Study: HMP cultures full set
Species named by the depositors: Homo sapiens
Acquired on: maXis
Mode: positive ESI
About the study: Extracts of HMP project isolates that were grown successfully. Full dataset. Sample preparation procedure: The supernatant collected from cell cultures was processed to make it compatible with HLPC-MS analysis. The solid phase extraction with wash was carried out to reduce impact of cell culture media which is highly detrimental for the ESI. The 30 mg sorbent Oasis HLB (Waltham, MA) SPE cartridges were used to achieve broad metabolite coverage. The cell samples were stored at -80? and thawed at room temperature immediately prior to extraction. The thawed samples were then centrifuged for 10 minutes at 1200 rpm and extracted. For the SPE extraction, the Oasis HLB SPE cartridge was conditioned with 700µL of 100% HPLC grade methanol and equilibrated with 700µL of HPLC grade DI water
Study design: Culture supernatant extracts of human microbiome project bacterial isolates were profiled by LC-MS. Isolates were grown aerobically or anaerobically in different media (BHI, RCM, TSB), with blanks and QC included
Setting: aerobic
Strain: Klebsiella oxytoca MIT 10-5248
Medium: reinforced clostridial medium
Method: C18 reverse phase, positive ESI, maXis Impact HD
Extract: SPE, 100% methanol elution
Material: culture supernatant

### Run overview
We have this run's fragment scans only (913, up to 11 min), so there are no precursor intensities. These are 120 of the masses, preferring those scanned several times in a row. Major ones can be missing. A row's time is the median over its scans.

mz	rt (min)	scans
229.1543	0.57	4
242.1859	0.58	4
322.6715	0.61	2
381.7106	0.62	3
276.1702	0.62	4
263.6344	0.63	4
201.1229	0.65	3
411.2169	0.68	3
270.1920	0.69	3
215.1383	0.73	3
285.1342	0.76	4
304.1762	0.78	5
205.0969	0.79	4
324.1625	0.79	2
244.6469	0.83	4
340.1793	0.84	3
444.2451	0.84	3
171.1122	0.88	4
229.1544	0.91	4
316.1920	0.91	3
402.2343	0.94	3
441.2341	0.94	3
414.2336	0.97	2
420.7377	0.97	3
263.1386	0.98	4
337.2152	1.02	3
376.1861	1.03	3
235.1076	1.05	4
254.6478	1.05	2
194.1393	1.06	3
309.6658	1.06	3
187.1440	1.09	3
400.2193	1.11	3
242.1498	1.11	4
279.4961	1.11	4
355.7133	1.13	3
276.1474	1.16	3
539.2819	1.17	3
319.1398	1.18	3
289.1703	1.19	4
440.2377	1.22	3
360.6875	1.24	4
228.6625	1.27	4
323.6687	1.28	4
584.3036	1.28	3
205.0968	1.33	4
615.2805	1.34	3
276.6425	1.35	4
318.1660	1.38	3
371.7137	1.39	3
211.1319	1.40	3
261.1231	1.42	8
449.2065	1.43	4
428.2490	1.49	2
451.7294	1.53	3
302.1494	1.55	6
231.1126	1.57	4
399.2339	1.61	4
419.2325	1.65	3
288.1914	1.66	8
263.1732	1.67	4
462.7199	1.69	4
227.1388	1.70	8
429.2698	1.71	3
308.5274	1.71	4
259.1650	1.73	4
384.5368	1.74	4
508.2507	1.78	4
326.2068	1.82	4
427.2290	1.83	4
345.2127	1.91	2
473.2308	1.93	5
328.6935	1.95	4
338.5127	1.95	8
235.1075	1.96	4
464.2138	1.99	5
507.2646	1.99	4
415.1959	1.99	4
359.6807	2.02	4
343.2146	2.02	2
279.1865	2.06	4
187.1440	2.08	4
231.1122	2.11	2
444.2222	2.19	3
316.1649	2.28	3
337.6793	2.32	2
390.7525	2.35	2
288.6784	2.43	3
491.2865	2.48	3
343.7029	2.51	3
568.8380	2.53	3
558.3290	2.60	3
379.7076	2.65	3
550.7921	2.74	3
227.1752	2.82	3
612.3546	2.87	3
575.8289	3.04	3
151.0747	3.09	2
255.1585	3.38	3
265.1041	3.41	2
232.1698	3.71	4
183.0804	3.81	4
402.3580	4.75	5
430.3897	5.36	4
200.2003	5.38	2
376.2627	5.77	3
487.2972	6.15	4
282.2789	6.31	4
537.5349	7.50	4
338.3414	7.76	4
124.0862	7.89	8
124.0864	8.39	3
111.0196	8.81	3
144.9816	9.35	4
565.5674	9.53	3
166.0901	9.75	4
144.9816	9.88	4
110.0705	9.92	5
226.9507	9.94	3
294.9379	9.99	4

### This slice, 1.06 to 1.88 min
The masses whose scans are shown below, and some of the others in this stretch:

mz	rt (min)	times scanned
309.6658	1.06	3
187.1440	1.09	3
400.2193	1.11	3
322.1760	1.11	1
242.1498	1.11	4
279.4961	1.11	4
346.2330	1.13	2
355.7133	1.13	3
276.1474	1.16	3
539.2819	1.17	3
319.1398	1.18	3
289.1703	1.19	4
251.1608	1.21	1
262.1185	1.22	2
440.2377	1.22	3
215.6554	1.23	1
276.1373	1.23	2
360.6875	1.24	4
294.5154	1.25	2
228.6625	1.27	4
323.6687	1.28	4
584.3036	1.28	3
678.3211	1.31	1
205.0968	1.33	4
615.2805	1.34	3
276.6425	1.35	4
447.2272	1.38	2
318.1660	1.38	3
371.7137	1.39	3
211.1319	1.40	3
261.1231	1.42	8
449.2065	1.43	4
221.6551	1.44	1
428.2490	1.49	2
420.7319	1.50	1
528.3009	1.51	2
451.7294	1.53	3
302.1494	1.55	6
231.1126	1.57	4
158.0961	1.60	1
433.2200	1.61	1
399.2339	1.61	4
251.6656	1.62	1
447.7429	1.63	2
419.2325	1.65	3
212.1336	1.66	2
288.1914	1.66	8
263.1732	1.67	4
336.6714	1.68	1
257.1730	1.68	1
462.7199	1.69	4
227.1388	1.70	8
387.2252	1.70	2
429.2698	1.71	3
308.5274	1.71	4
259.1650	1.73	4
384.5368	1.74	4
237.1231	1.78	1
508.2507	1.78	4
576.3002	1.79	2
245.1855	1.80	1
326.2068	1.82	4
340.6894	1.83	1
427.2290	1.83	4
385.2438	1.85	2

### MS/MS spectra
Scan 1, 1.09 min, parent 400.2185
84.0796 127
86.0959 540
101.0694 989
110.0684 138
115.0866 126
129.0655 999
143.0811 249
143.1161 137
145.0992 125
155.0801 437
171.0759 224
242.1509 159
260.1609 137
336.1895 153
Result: Fragments with one fitting formula: 115.0866 C5H11N2O+, 101.0694 C4H9N2O+, 86.0959 C5H12N+, 84.0796 C5H10N+. Commonly read as 86.0959 (leucine or isoleucine immonium), though other structures fit.

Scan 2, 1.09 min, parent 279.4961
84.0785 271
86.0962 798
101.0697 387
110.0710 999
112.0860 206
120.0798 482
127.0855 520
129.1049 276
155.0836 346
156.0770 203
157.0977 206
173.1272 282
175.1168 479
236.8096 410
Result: No confident match or formula.

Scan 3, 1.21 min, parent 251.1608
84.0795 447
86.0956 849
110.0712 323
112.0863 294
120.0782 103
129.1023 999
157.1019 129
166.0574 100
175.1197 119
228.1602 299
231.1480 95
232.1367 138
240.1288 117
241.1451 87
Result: Fragments with one fitting formula: 86.0956 C5H12N+, 84.0795 C5H10N+. Commonly read as 86.0956 (leucine or isoleucine immonium), 84.0795 (lysine or pipecolate immonium), though other structures fit.

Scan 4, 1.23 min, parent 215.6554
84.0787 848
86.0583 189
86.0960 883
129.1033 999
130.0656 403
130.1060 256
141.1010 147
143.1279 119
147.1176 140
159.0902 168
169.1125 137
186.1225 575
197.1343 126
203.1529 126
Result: Unassigned.

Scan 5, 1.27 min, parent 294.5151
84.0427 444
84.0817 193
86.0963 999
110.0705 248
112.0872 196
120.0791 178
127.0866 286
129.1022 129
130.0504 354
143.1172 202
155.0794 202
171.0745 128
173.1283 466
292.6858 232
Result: Fragments with one fitting formula: 86.0963 C5H12N+. Commonly read as 86.0963 (leucine or isoleucine immonium), though other structures fit.

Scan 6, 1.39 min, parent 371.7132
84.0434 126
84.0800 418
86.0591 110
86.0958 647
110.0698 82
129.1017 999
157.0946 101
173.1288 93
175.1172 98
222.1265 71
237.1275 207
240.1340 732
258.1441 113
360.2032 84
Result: Fragments with one fitting formula: 86.0958 C5H12N+, 86.0591 C4H8NO+, 84.0800 C5H10N+. Commonly read as 86.0958 (leucine or isoleucine immonium), 84.0800 (lysine or pipecolate immonium), though other structures fit.

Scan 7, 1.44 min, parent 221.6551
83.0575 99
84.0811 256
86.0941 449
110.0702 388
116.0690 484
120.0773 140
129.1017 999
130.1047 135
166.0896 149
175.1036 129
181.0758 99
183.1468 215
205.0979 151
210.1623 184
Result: Unassigned.

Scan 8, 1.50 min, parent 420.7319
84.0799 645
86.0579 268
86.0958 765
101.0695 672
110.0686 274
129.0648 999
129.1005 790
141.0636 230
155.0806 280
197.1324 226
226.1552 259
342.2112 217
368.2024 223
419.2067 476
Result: Fragments with one fitting formula: 129.0648 C5H9N2O2+, 101.0695 C4H9N2O+, 86.0958 C5H12N+, 84.0799 C5H10N+. Commonly read as 84.0799 (lysine or pipecolate immonium), though other structures fit.

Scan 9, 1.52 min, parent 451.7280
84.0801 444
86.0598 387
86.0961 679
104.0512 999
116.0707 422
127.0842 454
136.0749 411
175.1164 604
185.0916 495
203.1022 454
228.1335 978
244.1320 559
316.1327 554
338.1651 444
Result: Fragments with one fitting formula: 116.0707 C5H10NO2+, 86.0961 C5H12N+, 86.0598 C4H8NO+, 84.0801 C5H10N+. Commonly read as 86.0961 (leucine or isoleucine immonium), 84.0801 (lysine or pipecolate immonium), though other structures fit.

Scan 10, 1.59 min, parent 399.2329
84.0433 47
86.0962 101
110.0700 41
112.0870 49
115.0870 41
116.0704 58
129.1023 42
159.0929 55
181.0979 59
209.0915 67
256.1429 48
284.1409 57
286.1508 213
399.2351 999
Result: Likely formula C17H30N6O5 ([M+H]+, ion C17H31N6O5+). Confidence 0.83.
Fragment ions:
  399.2351: C17H31N6O5+ precursor
  286.1508: C11H20N5O4+
  256.1429: C15H18N3O+
  209.0915: C10H13N2O3+
  116.0704: C5H10NO2+
  115.0870: C5H11N2O+
  112.0870: C5H10N3+
  110.0700: C5H8N3+
  86.0962: C5H12N+
  84.0433: C4H6NO+

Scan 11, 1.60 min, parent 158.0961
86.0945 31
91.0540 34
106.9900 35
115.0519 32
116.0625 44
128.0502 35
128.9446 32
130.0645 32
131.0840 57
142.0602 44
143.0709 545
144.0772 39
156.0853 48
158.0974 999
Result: Mass differences fit HCN to 131.0840. Fragments with one fitting formula: 130.0645 C9H8N+, 91.0540 C7H7+.

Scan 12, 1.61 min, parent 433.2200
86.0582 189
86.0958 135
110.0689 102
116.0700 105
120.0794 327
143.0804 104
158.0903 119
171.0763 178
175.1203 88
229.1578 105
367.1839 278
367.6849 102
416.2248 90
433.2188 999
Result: Best ion formula, uncertain: C20H29N6O5+. This scan alone may not settle the call. Confidence 0.58.
Possible structures for C20H28N6O5 [M+H]+ (probability):
  0.35 PyroGlu-Phe-Arg, NC(N)=NCCCC(NC(=O)C(Cc1ccccc1)NC(=O)C1CCC(=O)N1)C(=O)O
  0.65 none of these
Fragment ions:
  433.2188: C20H29N6O5+ precursor
  229.1578: C16H21O+
  171.0763: C7H11N2O3+
  143.0804: C6H11N2O2+
  116.0700: C5H10NO2+
  86.0958: C5H12N+

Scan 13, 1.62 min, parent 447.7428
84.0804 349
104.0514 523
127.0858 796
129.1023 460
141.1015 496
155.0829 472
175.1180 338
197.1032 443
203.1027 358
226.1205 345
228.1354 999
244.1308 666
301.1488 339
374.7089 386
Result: Fragments with one fitting formula: 84.0804 C5H10N+. Commonly read as 84.0804 (lysine or pipecolate immonium), though other structures fit.

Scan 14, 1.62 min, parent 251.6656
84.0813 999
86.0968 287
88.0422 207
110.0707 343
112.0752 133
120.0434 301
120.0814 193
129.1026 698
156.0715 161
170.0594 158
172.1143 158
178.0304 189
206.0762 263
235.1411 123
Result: Unknown.

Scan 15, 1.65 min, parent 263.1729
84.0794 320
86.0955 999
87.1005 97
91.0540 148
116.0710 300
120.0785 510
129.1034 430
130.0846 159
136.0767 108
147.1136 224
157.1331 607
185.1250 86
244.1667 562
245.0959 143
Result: Fragments with one fitting formula: 116.0710 C5H10NO2+, 86.0955 C5H12N+, 84.0794 C5H10N+. Commonly read as 86.0955 (leucine or isoleucine immonium), 84.0794 (lysine or pipecolate immonium), though other structures fit.

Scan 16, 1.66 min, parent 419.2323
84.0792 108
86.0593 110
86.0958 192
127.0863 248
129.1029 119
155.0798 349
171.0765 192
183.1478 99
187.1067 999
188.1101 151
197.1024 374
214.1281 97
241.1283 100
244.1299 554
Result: Fragments with one fitting formula: 86.0958 C5H12N+, 86.0593 C4H8NO+, 84.0792 C5H10N+. Commonly read as 86.0958 (leucine or isoleucine immonium), though other structures fit.

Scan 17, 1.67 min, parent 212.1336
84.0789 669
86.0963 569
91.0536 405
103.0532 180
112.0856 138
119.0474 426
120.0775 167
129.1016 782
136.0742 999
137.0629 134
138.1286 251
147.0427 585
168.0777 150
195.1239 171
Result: Unassigned.

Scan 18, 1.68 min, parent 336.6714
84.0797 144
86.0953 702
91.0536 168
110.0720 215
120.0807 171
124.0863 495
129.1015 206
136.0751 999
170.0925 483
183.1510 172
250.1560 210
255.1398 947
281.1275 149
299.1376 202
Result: Fragments with one fitting formula: 91.0536 C7H7+, 86.0953 C5H12N+, 84.0797 C5H10N+. Commonly read as 91.0536 (benzyl or tropylium), 86.0953 (leucine or isoleucine immonium), though other structures fit.

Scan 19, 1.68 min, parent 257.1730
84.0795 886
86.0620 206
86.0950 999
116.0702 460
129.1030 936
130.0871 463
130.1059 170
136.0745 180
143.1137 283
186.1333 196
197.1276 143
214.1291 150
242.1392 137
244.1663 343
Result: Fragments with one fitting formula: 86.0950 C5H12N+, 84.0795 C5H10N+. Commonly read as 86.0950 (leucine or isoleucine immonium), 84.0795 (lysine or pipecolate immonium), though other structures fit.

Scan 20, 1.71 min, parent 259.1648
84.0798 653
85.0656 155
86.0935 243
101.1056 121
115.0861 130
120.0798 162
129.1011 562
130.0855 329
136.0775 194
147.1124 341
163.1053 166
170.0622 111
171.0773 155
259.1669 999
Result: Possibly a dimer of the ion at 130.0855. Formula candidates: C12H23N2O4+ 0.88. The first would be C12H22N2O4 as [M+H]+. Under C12H23N2O4+: fragments: 147.1124 C6H15N2O2+, 130.0855 C6H12NO2+, 115.0861 C5H11N2O+, 85.0656 C5H9O+, 84.0798 C5H10N+. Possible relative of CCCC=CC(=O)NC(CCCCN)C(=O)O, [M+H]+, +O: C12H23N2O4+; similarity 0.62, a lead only.

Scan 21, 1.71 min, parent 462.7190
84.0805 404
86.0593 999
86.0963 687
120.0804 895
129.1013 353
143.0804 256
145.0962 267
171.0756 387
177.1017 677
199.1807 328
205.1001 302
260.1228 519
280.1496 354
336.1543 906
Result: Fragments with one fitting formula: 145.0962 C6H13N2O2+, 143.0804 C6H11N2O2+, 86.0963 C5H12N+, 86.0593 C4H8NO+, 84.0805 C5H10N+. Commonly read as 86.0963 (leucine or isoleucine immonium), 84.0805 (lysine or pipecolate immonium), though other structures fit.

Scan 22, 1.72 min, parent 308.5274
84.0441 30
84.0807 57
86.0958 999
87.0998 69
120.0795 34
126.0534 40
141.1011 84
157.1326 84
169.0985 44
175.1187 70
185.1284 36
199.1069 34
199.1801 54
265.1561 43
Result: Fragments with one fitting formula: 86.0958 C5H12N+, 84.0807 C5H10N+. Commonly read as 86.0958 (leucine or isoleucine immonium), though other structures fit.

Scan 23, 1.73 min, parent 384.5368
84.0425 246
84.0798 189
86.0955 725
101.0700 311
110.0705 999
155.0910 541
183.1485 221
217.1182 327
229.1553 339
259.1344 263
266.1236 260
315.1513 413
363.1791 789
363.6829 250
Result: Fragments with one fitting formula: 101.0700 C4H9N2O+, 86.0955 C5H12N+, 84.0798 C5H10N+. Commonly read as 86.0955 (leucine or isoleucine immonium), 84.0798 (lysine or pipecolate immonium), though other structures fit.

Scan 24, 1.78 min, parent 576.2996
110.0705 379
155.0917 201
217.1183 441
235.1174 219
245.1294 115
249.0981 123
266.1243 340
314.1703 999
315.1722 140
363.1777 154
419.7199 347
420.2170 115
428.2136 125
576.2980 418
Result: No annotation.

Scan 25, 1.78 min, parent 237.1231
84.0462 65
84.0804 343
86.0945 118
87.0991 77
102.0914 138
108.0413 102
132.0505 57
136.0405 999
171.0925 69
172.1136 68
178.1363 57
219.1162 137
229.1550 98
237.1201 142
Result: The ion is C12H17N2O3+. This scan alone may not settle the call.

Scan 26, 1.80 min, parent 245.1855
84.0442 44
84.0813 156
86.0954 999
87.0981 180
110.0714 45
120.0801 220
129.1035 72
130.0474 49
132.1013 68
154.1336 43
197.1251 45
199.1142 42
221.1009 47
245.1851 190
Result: Likely H-Ile-Leu-OH, CCC(C)C(N)C(=O)NC(CC(C)C)C(=O)O or a close isomer (C12H24N2O3, [M+H]+). Confidence 0.75.
Fragment ions:
  245.1851: C12H25N2O3+ precursor
  132.1013: C6H14NO2+
  86.0954: C5H12N+
  84.0813: C5H10N+
  84.0442: C4H6NO+

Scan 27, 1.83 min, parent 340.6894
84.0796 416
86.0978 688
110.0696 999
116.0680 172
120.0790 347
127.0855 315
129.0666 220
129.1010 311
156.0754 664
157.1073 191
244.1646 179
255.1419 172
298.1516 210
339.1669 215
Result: Fragments with one fitting formula: 84.0796 C5H10N+. Commonly read as 84.0796 (lysine or pipecolate immonium), though other structures fit.

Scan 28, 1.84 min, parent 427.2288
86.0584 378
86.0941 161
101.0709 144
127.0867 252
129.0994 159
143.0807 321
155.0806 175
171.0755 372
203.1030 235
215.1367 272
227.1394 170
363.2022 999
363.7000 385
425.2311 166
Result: Fragments with one fitting formula: 127.0867 C6H11N2O+, 101.0709 C4H9N2O+.

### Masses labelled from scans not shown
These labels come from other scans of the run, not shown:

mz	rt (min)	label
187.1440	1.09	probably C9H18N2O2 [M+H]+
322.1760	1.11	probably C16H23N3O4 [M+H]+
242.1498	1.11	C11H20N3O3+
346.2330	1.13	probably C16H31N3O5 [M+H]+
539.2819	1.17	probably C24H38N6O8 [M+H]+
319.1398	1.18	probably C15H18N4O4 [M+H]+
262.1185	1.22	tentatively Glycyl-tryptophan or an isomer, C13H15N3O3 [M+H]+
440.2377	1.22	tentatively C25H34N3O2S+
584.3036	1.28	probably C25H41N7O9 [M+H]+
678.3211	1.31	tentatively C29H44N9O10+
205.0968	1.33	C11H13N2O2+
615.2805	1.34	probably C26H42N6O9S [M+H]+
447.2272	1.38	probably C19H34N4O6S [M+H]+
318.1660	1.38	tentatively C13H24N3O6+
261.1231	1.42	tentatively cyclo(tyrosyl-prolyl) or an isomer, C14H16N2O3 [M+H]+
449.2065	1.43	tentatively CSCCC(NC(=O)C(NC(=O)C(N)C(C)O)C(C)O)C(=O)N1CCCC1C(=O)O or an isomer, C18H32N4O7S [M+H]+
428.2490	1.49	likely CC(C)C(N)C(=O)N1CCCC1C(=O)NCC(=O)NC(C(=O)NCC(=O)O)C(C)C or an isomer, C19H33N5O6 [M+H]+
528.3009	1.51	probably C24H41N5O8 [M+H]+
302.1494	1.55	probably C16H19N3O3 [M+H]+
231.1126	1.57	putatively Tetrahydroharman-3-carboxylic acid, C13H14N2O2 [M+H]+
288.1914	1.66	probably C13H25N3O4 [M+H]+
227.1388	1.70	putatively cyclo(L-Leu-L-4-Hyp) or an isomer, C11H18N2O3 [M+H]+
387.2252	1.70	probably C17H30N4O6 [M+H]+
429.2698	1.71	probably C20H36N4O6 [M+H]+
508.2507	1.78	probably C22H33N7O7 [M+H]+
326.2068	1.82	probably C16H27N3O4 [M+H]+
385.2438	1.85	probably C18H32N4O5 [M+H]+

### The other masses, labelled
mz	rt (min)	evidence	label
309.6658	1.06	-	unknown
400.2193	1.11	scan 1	unknown
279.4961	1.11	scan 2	unknown
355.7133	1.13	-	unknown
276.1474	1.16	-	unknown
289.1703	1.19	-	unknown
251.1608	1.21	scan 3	unknown
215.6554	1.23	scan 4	unknown
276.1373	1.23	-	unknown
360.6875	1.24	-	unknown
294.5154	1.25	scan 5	unknown
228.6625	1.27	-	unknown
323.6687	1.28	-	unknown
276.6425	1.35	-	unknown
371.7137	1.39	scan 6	unknown
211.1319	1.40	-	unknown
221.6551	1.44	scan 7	unknown
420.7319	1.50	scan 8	unknown
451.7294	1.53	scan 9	unknown
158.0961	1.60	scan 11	unknown
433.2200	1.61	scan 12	tentatively C20H29N6O5+
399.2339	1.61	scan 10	probably C17H30N6O5 [M+H]+
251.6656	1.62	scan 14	unknown
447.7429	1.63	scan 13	unknown
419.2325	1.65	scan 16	unknown
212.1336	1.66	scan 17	unknown
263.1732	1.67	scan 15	unknown
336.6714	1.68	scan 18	unknown
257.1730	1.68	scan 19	unknown
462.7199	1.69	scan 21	unknown
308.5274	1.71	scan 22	unknown
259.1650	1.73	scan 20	unknown
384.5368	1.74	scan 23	unknown
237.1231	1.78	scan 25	probably C12H17N2O3+
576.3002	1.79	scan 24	unknown
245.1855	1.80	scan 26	likely H-Ile-Leu-OH or an isomer, C12H24N2O3 [M+H]+
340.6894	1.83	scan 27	unknown
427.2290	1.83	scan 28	unknown